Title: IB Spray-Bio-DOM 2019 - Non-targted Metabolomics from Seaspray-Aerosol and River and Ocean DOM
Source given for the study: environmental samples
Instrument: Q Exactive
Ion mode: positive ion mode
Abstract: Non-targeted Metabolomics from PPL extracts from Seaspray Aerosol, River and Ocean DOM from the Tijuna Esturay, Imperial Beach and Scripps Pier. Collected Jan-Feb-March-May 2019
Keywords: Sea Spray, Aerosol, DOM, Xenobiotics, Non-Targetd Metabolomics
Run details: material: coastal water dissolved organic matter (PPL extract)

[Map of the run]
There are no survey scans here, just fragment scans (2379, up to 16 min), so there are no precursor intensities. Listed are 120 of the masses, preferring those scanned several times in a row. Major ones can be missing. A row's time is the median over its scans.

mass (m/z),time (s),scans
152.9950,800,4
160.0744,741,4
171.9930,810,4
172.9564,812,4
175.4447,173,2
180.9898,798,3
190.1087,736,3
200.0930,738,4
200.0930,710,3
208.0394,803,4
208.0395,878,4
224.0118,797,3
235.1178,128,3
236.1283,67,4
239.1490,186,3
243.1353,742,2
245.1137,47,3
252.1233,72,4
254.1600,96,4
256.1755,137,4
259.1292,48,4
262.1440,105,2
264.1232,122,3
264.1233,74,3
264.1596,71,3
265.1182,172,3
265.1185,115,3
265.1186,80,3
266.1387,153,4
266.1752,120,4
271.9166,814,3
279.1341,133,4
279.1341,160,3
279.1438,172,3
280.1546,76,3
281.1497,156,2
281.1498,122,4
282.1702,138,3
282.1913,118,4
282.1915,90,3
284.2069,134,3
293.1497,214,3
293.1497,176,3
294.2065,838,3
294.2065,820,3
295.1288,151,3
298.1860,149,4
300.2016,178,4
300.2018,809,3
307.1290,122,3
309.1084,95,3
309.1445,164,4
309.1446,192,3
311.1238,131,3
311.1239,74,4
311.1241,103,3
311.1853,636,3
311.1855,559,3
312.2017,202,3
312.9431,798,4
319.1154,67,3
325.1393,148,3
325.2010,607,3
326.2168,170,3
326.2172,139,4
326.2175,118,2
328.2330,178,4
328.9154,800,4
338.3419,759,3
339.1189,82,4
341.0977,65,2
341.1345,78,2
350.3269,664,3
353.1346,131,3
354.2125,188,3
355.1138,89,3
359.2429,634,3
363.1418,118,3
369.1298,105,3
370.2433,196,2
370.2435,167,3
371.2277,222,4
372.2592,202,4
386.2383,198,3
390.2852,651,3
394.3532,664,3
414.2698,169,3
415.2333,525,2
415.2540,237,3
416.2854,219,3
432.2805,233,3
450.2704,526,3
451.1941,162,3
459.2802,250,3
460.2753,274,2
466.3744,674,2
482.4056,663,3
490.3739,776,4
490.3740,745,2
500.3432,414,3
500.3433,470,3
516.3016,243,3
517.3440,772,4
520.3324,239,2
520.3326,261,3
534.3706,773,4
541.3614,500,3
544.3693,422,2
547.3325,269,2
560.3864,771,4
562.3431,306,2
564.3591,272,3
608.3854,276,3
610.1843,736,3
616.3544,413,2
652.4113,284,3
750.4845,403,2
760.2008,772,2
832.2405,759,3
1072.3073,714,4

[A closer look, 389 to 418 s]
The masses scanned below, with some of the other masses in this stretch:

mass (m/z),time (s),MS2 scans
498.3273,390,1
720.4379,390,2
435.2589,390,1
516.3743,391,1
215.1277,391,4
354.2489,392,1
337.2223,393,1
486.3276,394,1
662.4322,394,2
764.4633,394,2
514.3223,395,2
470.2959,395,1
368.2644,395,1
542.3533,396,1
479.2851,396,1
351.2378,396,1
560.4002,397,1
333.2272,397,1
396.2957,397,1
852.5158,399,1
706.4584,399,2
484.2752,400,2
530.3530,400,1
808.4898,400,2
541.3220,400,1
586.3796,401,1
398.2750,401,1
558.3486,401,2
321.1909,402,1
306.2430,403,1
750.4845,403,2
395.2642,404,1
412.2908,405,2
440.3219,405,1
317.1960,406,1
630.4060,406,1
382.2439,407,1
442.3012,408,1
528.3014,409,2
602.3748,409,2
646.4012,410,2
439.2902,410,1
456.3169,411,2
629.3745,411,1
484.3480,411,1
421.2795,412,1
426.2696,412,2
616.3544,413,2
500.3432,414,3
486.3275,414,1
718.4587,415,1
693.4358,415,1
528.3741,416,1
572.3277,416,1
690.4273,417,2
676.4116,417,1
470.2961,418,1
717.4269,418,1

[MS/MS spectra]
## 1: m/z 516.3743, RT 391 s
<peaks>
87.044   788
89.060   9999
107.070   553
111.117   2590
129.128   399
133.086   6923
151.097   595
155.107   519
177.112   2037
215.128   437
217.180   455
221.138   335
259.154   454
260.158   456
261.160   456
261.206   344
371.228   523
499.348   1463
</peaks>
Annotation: Likely formula C24H50O10 ([M+NH4]+, ion C24H54NO10+). Likely class: Organooxygen compounds.
Chance of each structure for C24H50O10 [M+NH4]+: CCCCCCC(O)COCCOCCOCCOCCOCCOCCOCCOCCO 0.08; OCCCCCCCCOCCOCCOCCOCCOCCOCCOCCOCCO (in silico) 0.04; something else 0.88
Peak assignments: m/z 87.044 C4H7O2+; m/z 89.060 C4H9O2+; m/z 107.070 C4H11O3+; m/z 111.117 C8H15+; m/z 151.097 C6H15O4+; m/z 155.107 C9H15O2+; m/z 177.112 C8H17O4+; m/z 215.128 C11H19O4+; m/z 217.180 C12H25O3+; m/z 259.154 C13H23O5+; m/z 371.228 C16H35O9+; m/z 499.348 C24H51O10+

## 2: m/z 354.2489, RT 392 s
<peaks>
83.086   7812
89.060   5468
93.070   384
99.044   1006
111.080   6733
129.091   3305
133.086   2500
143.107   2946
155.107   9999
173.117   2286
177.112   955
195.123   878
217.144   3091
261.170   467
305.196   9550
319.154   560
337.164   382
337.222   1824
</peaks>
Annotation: Likely formula C16H32O7 ([M+NH4]+, ion C16H36NO7+).
Peak assignments: m/z 83.086 C6H11+; m/z 89.060 C4H9O2+; m/z 99.044 C5H7O2+; m/z 111.080 C7H11O+; m/z 129.091 C7H13O2+; m/z 143.107 C8H15O2+; m/z 155.107 C9H15O2+; m/z 173.117 C9H17O3+; m/z 177.112 C8H17O4+; m/z 195.123 C8H19O5+; m/z 261.170 C13H25O5+; m/z 305.196 C15H29O6+; m/z 337.222 C16H33O7+

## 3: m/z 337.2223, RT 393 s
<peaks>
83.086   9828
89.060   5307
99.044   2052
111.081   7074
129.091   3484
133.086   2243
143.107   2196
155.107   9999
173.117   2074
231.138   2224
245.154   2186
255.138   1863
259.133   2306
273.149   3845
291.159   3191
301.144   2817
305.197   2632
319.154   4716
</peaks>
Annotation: Elutes with scan 2, and together they fit one molecule, C16H32O7, as [M+NH4]+ there and [M+H]+ here. That would make the ion C16H33O7+.
Peak assignments: m/z 83.086 C6H11+; m/z 89.060 C4H9O2+; m/z 99.044 C5H7O2+; m/z 111.081 C7H11O+; m/z 129.091 C7H13O2+; m/z 143.107 C8H15O2+; m/z 155.107 C9H15O2+; m/z 173.117 C9H17O3+; m/z 305.197 C15H29O6+

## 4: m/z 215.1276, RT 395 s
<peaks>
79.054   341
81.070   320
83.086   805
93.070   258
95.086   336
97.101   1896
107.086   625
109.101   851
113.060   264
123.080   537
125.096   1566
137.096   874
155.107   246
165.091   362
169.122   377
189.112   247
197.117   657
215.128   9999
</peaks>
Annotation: Ion formula C11H19O4+; adduct and structure open.
Peak assignments: m/z 79.054 C6H7+; m/z 81.070 C6H9+; m/z 83.086 C6H11+; m/z 93.070 C7H9+; m/z 95.086 C7H11+; m/z 97.101 C7H13+; m/z 107.086 C8H11+; m/z 109.101 C8H13+; m/z 113.060 C6H9O2+; m/z 123.080 C8H11O+; m/z 125.096 C8H13O+; m/z 137.096 C9H13O+; m/z 155.107 C9H15O2+; m/z 165.091 C10H13O2+; m/z 169.122 C10H17O2+; m/z 189.112 C9H17O4+; m/z 197.117 C11H17O3+; m/z 215.128 C11H19O4+ (precursor)

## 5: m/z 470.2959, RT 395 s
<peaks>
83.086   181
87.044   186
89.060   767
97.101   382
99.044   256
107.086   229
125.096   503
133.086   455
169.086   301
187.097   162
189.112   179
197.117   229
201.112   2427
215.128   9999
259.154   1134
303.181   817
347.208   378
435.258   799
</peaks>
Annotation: Likely formula C21H40O10 ([M+NH4]+, ion C21H44NO10+).
Chance of each structure for C21H40O10 [M+NH4]+: O=C(O)CCCCCCCC(=O)OCCOCCOCCOCCOCCOCCO (in silico) 0.21; something else 0.79
Peak assignments: m/z 89.060 C4H9O2+; m/z 125.096 C8H13O+; m/z 201.112 C10H17O4+; m/z 215.128 C11H19O4+; m/z 435.258 C21H39O9+

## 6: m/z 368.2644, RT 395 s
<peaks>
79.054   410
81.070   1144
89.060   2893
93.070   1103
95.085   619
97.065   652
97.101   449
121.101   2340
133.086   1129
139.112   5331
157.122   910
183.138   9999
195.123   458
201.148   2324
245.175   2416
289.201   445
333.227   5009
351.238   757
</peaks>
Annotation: Likely formula C17H34O7 ([M+NH4]+, ion C17H38NO7+).
Peak assignments: m/z 79.054 C6H7+; m/z 81.070 C6H9+; m/z 89.060 C4H9O2+; m/z 93.070 C7H9+; m/z 95.085 C7H11+; m/z 97.065 C6H9O+; m/z 97.101 C7H13+; m/z 121.101 C9H13+; m/z 139.112 C9H15O+; m/z 157.122 C9H17O2+; m/z 183.138 C11H19O2+; m/z 195.123 C8H19O5+; m/z 201.148 C11H21O3+; m/z 289.201 C15H29O5+; m/z 333.227 C17H33O6+; m/z 351.238 C17H35O7+

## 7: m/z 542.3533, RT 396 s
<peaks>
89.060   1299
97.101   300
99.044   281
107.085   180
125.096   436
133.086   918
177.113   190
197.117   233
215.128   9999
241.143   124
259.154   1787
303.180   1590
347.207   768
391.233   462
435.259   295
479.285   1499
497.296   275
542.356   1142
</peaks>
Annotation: Likely formula C25H48O11 ([M+NH4]+, ion C25H52NO11+).
Peak assignments: m/z 89.060 C4H9O2+; m/z 125.096 C8H13O+; m/z 215.128 C11H19O4+; m/z 259.154 C13H23O5+; m/z 479.285 C23H43O10+; m/z 542.356 C25H52NO11+ (precursor)

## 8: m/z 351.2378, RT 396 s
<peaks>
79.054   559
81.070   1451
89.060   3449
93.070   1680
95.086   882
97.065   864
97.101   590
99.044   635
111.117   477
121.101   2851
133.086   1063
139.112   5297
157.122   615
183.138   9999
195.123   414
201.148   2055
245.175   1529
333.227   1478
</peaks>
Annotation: Elutes with scan 6, and the two masses fit one molecule, C17H34O7, as [M+NH4]+ there and [M+H]+ here. That would make the ion C17H35O7+.
Peak assignments: m/z 79.054 C6H7+; m/z 81.070 C6H9+; m/z 89.060 C4H9O2+; m/z 93.070 C7H9+; m/z 95.086 C7H11+; m/z 97.065 C6H9O+; m/z 97.101 C7H13+; m/z 99.044 C5H7O2+; m/z 111.117 C8H15+; m/z 121.101 C9H13+; m/z 139.112 C9H15O+; m/z 157.122 C9H17O2+; m/z 183.138 C11H19O2+; m/z 195.123 C8H19O5+; m/z 201.148 C11H21O3+; m/z 245.175 C13H25O4+; m/z 333.227 C17H33O6+

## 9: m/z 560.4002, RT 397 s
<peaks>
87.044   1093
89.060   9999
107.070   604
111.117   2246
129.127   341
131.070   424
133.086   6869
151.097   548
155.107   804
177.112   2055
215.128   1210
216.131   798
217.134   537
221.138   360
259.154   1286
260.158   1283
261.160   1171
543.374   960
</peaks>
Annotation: Likely formula C26H54O11 ([M+NH4]+, ion C26H58NO11+).
Peak assignments: m/z 87.044 C4H7O2+; m/z 89.060 C4H9O2+; m/z 107.070 C4H11O3+; m/z 111.117 C8H15+; m/z 131.070 C6H11O3+; m/z 151.097 C6H15O4+; m/z 155.107 C9H15O2+; m/z 177.112 C8H17O4+; m/z 215.128 C11H19O4+; m/z 259.154 C13H23O5+; m/z 543.374 C26H55O11+

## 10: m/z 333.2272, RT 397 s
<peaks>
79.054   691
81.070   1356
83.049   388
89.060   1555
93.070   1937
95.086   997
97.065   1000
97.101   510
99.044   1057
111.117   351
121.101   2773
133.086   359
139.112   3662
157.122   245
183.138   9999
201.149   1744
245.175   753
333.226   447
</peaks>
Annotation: Appears at about the same time as scan 6, and the two masses fit one molecule, C17H34O7, as [M+NH4]+ there and [M+H-H2O]+ here. So this ion is probably C17H33O6+.
Peak assignments: m/z 79.054 C6H7+; m/z 81.070 C6H9+; m/z 89.060 C4H9O2+; m/z 93.070 C7H9+; m/z 95.086 C7H11+; m/z 97.065 C6H9O+; m/z 97.101 C7H13+; m/z 99.044 C5H7O2+; m/z 121.101 C9H13+; m/z 139.112 C9H15O+; m/z 183.138 C11H19O2+; m/z 201.149 C11H21O3+; m/z 245.175 C13H25O4+; m/z 333.226 C17H33O6+ (precursor)

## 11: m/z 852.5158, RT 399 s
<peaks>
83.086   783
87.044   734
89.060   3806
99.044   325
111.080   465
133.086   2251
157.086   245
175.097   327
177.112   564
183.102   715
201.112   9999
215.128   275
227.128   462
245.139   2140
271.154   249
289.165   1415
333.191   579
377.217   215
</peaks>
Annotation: Likely formula C38H74O19 ([M+NH4]+, ion C38H78NO19+).
Chance of each structure for C38H74O19 [M+NH4]+: O=C(O)CCCCCCC(=O)OCCOCCOCCOCCOCCOCCOCCOCCOCCOCCOCCOCCOCCOCCOCCO (in silico) 0.16; something else 0.84
Peak assignments: m/z 83.086 C6H11+; m/z 87.044 C4H7O2+; m/z 89.060 C4H9O2+; m/z 111.080 C7H11O+; m/z 177.112 C8H17O4+; m/z 183.102 C10H15O3+; m/z 201.112 C10H17O4+; m/z 227.128 C12H19O4+; m/z 245.139 C12H21O5+; m/z 289.165 C14H25O6+; m/z 333.191 C16H29O7+

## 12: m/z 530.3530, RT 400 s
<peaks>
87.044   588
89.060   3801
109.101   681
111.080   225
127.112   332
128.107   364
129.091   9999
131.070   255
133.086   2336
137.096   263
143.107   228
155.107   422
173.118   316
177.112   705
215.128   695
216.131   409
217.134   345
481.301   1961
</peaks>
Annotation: Likely formula C24H48O11 ([M+NH4]+, ion C24H52NO11+).
Peak assignments: m/z 87.044 C4H7O2+; m/z 89.060 C4H9O2+; m/z 109.101 C8H13+; m/z 129.091 C7H13O2+; m/z 155.107 C9H15O2+; m/z 177.112 C8H17O4+; m/z 215.128 C11H19O4+; m/z 481.301 C23H45O10+

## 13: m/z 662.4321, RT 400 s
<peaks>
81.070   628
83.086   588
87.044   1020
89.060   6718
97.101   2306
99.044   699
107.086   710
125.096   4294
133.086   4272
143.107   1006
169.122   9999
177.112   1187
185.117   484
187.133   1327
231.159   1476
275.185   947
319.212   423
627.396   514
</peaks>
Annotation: Likely formula C30H60O14 ([M+NH4]+, ion C30H64NO14+).
Peak assignments: m/z 81.070 C6H9+; m/z 83.086 C6H11+; m/z 87.044 C4H7O2+; m/z 89.060 C4H9O2+; m/z 97.101 C7H13+; m/z 99.044 C5H7O2+; m/z 107.086 C8H11+; m/z 125.096 C8H13O+; m/z 143.107 C8H15O2+; m/z 169.122 C10H17O2+; m/z 177.112 C8H17O4+; m/z 185.117 C10H17O3+; m/z 187.133 C10H19O3+; m/z 231.159 C12H23O4+; m/z 275.185 C14H27O5+; m/z 319.212 C16H31O6+; m/z 627.396 C30H59O13+

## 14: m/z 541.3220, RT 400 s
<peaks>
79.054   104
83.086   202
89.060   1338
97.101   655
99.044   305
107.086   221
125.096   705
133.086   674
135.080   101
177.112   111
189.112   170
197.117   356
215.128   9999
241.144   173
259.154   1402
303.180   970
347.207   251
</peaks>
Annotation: Likely formula C25H48O12 ([M+H]+, ion C25H49O12+).
Chance of each structure for C25H48O12 [M+H]+: O=C(CCCCCCCC(=O)OCCOCCOCCOCCO)OCCOCCOCCOCCO (in silico) 0.09; O=C(O)CCCCCCCC(=O)OCCOCCOCCOCCOCCOCCOCCOCCO (in silico) 0.07; something else 0.84
Peak assignments: m/z 89.060 C4H9O2+; m/z 97.101 C7H13+; m/z 125.096 C8H13O+; m/z 215.128 C11H19O4+; m/z 259.154 C13H23O5+; m/z 303.180 C15H27O6+

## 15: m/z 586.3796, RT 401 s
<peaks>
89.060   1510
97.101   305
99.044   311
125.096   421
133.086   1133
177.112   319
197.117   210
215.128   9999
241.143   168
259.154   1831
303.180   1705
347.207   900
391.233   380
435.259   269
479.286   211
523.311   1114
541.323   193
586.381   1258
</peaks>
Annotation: Likely formula C27H52O12 ([M+NH4]+, ion C27H56NO12+).
Peak assignments: m/z 89.060 C4H9O2+; m/z 125.096 C8H13O+; m/z 215.128 C11H19O4+; m/z 259.154 C13H23O5+; m/z 303.180 C15H27O6+; m/z 523.311 C25H47O11+; m/z 586.381 C27H56NO12+ (precursor)

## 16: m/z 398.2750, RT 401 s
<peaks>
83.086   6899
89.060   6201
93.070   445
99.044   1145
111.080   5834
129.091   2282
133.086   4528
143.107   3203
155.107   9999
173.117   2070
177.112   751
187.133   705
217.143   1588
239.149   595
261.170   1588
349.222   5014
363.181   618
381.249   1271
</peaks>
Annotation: Likely formula C18H36O8 ([M+NH4]+, ion C18H40NO8+).
Peak assignments: m/z 83.086 C6H11+; m/z 89.060 C4H9O2+; m/z 93.070 C7H9+; m/z 99.044 C5H7O2+; m/z 111.080 C7H11O+; m/z 129.091 C7H13O2+; m/z 143.107 C8H15O2+; m/z 155.107 C9H15O2+; m/z 173.117 C9H17O3+; m/z 177.112 C8H17O4+; m/z 187.133 C10H19O3+; m/z 217.143 C11H21O4+; m/z 239.149 C10H23O6+; m/z 349.222 C17H33O7+; m/z 381.249 C18H37O8+

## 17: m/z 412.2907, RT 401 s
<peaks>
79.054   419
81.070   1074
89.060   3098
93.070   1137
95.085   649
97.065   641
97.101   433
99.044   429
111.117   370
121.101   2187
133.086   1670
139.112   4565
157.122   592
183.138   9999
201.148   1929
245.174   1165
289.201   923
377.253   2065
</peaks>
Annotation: Likely formula C19H38O8 ([M+NH4]+, ion C19H42NO8+).
Peak assignments: m/z 79.054 C6H7+; m/z 81.070 C6H9+; m/z 89.060 C4H9O2+; m/z 93.070 C7H9+; m/z 95.085 C7H11+; m/z 97.065 C6H9O+; m/z 97.101 C7H13+; m/z 99.044 C5H7O2+; m/z 121.101 C9H13+; m/z 139.112 C9H15O+; m/z 157.122 C9H17O2+; m/z 183.138 C11H19O2+; m/z 201.148 C11H21O3+; m/z 377.253 C19H37O7+

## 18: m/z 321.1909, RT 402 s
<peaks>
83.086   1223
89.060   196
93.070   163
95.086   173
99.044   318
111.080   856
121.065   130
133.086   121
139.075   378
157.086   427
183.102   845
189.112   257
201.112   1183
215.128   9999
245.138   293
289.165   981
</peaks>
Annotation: Likely formula C15H28O7 ([M+H]+, ion C15H29O7+).
Peak assignments: m/z 83.086 C6H11+; m/z 111.080 C7H11O+; m/z 157.086 C8H13O3+; m/z 201.112 C10H17O4+; m/z 215.128 C11H19O4+; m/z 289.165 C14H25O6+

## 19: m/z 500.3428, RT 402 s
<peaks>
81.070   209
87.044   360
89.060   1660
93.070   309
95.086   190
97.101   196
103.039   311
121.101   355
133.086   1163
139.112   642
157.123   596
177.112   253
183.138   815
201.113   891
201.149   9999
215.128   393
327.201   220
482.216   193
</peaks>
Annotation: Likely formula C23H46O10 ([M+NH4]+, ion C23H50NO10+).
Chance of each structure for C23H46O10 [M+NH4]+: O=C(CCCCCCCCO)OCCOCCOCCOCCOCCOCCOCCO (in silico) 0.19; something else 0.81
Peak assignments: m/z 89.060 C4H9O2+; m/z 139.112 C9H15O+; m/z 157.123 C9H17O2+; m/z 183.138 C11H19O2+; m/z 201.113 C10H17O4+; m/z 201.149 C11H21O3+

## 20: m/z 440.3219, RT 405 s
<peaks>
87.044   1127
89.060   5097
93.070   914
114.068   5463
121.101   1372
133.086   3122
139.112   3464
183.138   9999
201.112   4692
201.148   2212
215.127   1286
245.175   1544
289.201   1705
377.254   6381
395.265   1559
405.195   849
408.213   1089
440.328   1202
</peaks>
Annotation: Likely formula C21H42O8 ([M+NH4]+, ion C21H46NO8+).
Peak assignments: m/z 87.044 C4H7O2+; m/z 89.060 C4H9O2+; m/z 93.070 C7H9+; m/z 121.101 C9H13+; m/z 139.112 C9H15O+; m/z 183.138 C11H19O2+; m/z 201.112 C10H17O4+; m/z 201.148 C11H21O3+; m/z 215.127 C11H19O4+; m/z 377.254 C19H37O7+; m/z 395.265 C19H39O8+

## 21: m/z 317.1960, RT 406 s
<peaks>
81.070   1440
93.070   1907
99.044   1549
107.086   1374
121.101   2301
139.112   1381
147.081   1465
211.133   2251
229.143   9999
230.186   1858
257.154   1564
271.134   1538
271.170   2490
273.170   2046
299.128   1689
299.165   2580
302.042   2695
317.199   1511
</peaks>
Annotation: Tentative composition C16H29O6+.
Peak assignments: m/z 81.070 C6H9+; m/z 93.070 C7H9+; m/z 99.044 C5H7O2+; m/z 107.086 C8H11+; m/z 121.101 C9H13+; m/z 139.112 C9H15O+; m/z 147.081 C10H11O+; m/z 211.133 C12H19O3+; m/z 229.143 C12H21O4+; m/z 273.170 C14H25O5+; m/z 317.199 C16H29O6+ (precursor)

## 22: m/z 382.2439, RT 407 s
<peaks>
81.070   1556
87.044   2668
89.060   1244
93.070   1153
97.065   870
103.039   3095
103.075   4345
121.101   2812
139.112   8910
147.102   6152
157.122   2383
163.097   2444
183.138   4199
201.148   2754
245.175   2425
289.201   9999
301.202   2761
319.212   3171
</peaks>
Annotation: Likely formula C17H32O8 ([M+NH4]+, ion C17H36NO8+).
Peak assignments: m/z 81.070 C6H9+; m/z 87.044 C4H7O2+; m/z 89.060 C4H9O2+; m/z 93.070 C7H9+; m/z 97.065 C6H9O+; m/z 103.039 C4H7O3+; m/z 103.075 C5H11O2+; m/z 121.101 C9H13+; m/z 139.112 C9H15O+; m/z 147.102 C7H15O3+; m/z 157.122 C9H17O2+; m/z 163.097 C7H15O4+; m/z 183.138 C11H19O2+; m/z 201.148 C11H21O3+; m/z 245.175 C13H25O4+; m/z 289.201 C15H29O5+; m/z 301.202 C16H29O5+; m/z 319.212 C16H31O6+

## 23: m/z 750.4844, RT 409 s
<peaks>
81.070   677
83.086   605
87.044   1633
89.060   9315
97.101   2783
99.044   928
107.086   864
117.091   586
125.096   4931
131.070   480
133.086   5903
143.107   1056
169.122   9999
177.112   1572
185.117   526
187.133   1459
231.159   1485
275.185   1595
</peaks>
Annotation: Likely formula C34H68O16 ([M+NH4]+, ion C34H72NO16+).
Peak assignments: m/z 81.070 C6H9+; m/z 83.086 C6H11+; m/z 87.044 C4H7O2+; m/z 89.060 C4H9O2+; m/z 97.101 C7H13+; m/z 99.044 C5H7O2+; m/z 107.086 C8H11+; m/z 117.091 C6H13O2+; m/z 125.096 C8H13O+; m/z 131.070 C6H11O3+; m/z 143.107 C8H15O2+; m/z 169.122 C10H17O2+; m/z 177.112 C8H17O4+; m/z 185.117 C10H17O3+; m/z 187.133 C10H19O3+; m/z 231.159 C12H23O4+; m/z 275.185 C14H27O5+

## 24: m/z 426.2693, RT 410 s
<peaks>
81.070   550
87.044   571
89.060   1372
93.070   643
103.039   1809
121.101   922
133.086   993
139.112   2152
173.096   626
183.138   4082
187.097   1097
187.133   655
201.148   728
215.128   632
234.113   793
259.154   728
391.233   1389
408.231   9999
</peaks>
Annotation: Likely formula C19H36O9 ([M+NH4]+, ion C19H40NO9+). A better scan would help confirm this.
Peak assignments: m/z 81.070 C6H9+; m/z 87.044 C4H7O2+; m/z 89.060 C4H9O2+; m/z 93.070 C7H9+; m/z 103.039 C4H7O3+; m/z 121.101 C9H13+; m/z 139.112 C9H15O+; m/z 173.096 C12H13O+; m/z 183.138 C11H19O2+; m/z 187.097 C9H15O4+; m/z 187.133 C10H19O3+; m/z 201.148 C11H21O3+; m/z 215.128 C11H19O4+; m/z 234.113 C13H16NO3+; m/z 391.233 C19H35O8+

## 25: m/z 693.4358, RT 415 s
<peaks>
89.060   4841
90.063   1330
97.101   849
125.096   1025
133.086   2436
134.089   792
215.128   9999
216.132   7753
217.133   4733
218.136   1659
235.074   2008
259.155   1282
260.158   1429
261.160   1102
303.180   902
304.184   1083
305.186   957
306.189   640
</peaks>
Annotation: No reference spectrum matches. No confident formula. Fragments with one fitting formula: 125.096 C8H13O+, 97.101 C7H13+, 89.060 C4H9O2+. Often a marker: 89.060 (polyethylene glycol unit); isomers are possible.

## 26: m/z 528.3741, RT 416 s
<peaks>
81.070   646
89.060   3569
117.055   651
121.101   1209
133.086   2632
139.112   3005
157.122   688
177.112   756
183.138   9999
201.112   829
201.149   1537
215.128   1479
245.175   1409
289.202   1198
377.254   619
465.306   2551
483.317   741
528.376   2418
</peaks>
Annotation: Likely formula C25H50O10 ([M+NH4]+, ion C25H54NO10+).
Peak assignments: m/z 81.070 C6H9+; m/z 89.060 C4H9O2+; m/z 117.055 C5H9O3+; m/z 121.101 C9H13+; m/z 139.112 C9H15O+; m/z 157.122 C9H17O2+; m/z 177.112 C8H17O4+; m/z 183.138 C11H19O2+; m/z 201.112 C10H17O4+; m/z 201.149 C11H21O3+; m/z 215.128 C11H19O4+; m/z 245.175 C13H25O4+; m/z 289.202 C15H29O5+; m/z 465.306 C23H45O9+; m/z 483.317 C23H47O10+; m/z 528.376 C25H54NO10+ (precursor)

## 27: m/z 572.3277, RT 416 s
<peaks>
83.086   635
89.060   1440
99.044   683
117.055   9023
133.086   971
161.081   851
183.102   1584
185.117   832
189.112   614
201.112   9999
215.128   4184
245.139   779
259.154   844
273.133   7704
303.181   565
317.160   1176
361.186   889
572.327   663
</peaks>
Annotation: Likely formula C25H46O13 ([M+NH4]+, ion C25H50NO13+). A better scan would help confirm this.
Peak assignments: m/z 83.086 C6H11+; m/z 89.060 C4H9O2+; m/z 99.044 C5H7O2+; m/z 117.055 C5H9O3+; m/z 161.081 C7H13O4+; m/z 183.102 C10H15O3+; m/z 185.117 C10H17O3+; m/z 189.112 C9H17O4+; m/z 201.112 C10H17O4+; m/z 215.128 C11H19O4+; m/z 245.139 C12H21O5+; m/z 259.154 C13H23O5+; m/z 273.133 C13H21O6+; m/z 303.181 C15H27O6+; m/z 572.327 C25H50NO13+ (precursor)

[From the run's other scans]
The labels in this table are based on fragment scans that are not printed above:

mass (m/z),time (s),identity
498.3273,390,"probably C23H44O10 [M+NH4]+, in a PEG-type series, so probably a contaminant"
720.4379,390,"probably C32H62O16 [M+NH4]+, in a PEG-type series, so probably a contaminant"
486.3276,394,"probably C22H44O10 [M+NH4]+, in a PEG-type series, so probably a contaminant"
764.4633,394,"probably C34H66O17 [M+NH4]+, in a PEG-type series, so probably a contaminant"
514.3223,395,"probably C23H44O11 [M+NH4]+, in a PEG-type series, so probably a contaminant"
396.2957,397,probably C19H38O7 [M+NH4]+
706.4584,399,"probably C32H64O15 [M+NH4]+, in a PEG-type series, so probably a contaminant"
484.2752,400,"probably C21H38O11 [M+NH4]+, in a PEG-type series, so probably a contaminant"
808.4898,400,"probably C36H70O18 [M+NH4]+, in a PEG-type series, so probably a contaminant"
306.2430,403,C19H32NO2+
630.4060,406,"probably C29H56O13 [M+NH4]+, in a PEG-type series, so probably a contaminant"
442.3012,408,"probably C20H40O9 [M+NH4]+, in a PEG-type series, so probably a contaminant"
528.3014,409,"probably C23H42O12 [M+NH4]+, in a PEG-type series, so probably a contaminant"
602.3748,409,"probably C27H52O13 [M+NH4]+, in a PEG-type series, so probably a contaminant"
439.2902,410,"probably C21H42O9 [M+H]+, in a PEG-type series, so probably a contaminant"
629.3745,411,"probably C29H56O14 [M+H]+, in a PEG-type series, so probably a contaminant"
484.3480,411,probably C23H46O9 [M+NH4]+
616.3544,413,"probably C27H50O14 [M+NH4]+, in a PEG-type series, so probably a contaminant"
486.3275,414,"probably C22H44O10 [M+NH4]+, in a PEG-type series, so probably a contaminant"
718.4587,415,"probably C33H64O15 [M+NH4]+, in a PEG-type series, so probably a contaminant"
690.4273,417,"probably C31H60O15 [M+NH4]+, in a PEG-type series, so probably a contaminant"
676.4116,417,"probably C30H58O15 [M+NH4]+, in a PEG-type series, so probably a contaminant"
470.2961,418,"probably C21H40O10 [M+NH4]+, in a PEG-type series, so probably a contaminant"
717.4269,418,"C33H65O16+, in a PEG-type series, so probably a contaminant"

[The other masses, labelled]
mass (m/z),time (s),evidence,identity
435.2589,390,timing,"probably [M+H-H2O]+ of the molecule that gives 470.2959 (C21H40O10), in a PEG-type series, so probably a contaminant"
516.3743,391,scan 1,probably C24H50O10 [M+NH4]+
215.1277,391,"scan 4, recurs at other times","C11H19O4+ (perhaps background, or a peak's tail)"
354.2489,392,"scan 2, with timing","probably [M+NH4]+ of the molecule that gives 337.2223 (C16H32O7), in a PEG-type series, so probably a contaminant"
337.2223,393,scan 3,"probably C16H32O7 [M+H]+, in a PEG-type series, so probably a contaminant"
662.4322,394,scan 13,"probably C30H60O14 [M+NH4]+, in a PEG-type series, so probably a contaminant"
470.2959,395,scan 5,"probably C21H40O10 [M+NH4]+, in a PEG-type series, so probably a contaminant"
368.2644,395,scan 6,"probably C17H34O7 [M+NH4]+, in a PEG-type series, so probably a contaminant"
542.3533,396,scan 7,"probably C25H48O11 [M+NH4]+, in a PEG-type series, so probably a contaminant"
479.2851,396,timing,"probably [M+H-H2O]+ of the molecule that gives 514.3223 (C23H44O11), in a PEG-type series, so probably a contaminant"
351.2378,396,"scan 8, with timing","probably [M+H]+ of the molecule that gives 368.2644 (C17H34O7), in a PEG-type series, so probably a contaminant"
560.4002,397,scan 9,probably C26H54O11 [M+NH4]+
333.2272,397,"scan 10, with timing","probably [M+H-H2O]+ of the molecule that gives 368.2644 (C17H34O7), in a PEG-type series, so probably a contaminant"
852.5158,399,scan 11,"probably C38H74O19 [M+NH4]+, in a PEG-type series, so probably a contaminant"
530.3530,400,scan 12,"probably C24H48O11 [M+NH4]+, in a PEG-type series, so probably a contaminant"
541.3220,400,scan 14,"probably C25H48O12 [M+H]+, in a PEG-type series, so probably a contaminant"
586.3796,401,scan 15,"probably C27H52O12 [M+NH4]+, in a PEG-type series, so probably a contaminant"
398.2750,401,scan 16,"probably C18H36O8 [M+NH4]+, in a PEG-type series, so probably a contaminant"
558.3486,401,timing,"probably [M+NH4]+ of the molecule that gives 541.3220 (C25H48O12), in a PEG-type series, so probably a contaminant"
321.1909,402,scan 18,probably C15H28O7 [M+H]+
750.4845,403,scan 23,"probably C34H68O16 [M+NH4]+, in a PEG-type series, so probably a contaminant"
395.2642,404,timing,"probably [M+H]+ of the molecule that gives 412.2908 (C19H38O8), in a PEG-type series, so probably a contaminant"
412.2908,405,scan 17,"probably C19H38O8 [M+NH4]+, in a PEG-type series, so probably a contaminant"
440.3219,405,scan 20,probably C21H42O8 [M+NH4]+
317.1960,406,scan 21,tentatively C16H29O6+
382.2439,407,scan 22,"probably C17H32O8 [M+NH4]+, in a PEG-type series, so probably a contaminant"
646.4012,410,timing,"probably [M+NH4]+ of the molecule that gives 629.3745 (C29H56O14), in a PEG-type series, so probably a contaminant"
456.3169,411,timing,"probably [M+NH4]+ of the molecule that gives 439.2902 (C21H42O9), in a PEG-type series, so probably a contaminant"
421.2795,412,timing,"probably [M+H-H2O]+ of the molecule that gives 439.2902 (C21H42O9), in a PEG-type series, so probably a contaminant"
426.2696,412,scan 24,"probably C19H36O9 [M+NH4]+, in a PEG-type series, so probably a contaminant"
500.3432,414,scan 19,"probably C23H46O10 [M+NH4]+, in a PEG-type series, so probably a contaminant"
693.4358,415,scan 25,not assigned
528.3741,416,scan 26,probably C25H50O10 [M+NH4]+
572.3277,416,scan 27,"probably C25H46O13 [M+NH4]+, in a PEG-type series, so probably a contaminant"

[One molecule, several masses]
- At 393 s, 2 masses probably come from one molecule, C16H32O7, in a PEG-type series, so probably a contaminant: 337.2223 [M+H]+ and 354.2489 [M+NH4]+.
- At 395 s, 2 masses probably come from one molecule, C23H44O11, in a PEG-type series, so probably a contaminant: 514.3223 [M+NH4]+ and 479.2851 [M+H-H2O]+.
- At 395 s, 2 masses probably come from one molecule, C21H40O10, in a PEG-type series, so probably a contaminant: 470.2959 [M+NH4]+ and 435.2589 [M+H-H2O]+.
- At 395 s, 3 masses probably come from one molecule, C17H34O7, in a PEG-type series, so probably a contaminant: 368.2644 [M+NH4]+, 351.2378 [M+H]+ and 333.2272 [M+H-H2O]+.
- At 400 s, 2 masses probably come from one molecule, C25H48O12, in a PEG-type series, so probably a contaminant: 541.3220 [M+H]+ and 558.3486 [M+NH4]+.
- At 405 s, 2 masses probably come from one molecule, C19H38O8, in a PEG-type series, so probably a contaminant: 412.2908 [M+NH4]+ and 395.2642 [M+H]+.
- At 410 s, 3 masses probably come from one molecule, C21H42O9, in a PEG-type series, so probably a contaminant: 439.2902 [M+H]+, 456.3169 [M+NH4]+ and 421.2795 [M+H-H2O]+.
- At 411 s, 2 masses probably come from one molecule, C29H56O14, in a PEG-type series, so probably a contaminant: 629.3745 [M+H]+ and 646.4012 [M+NH4]+.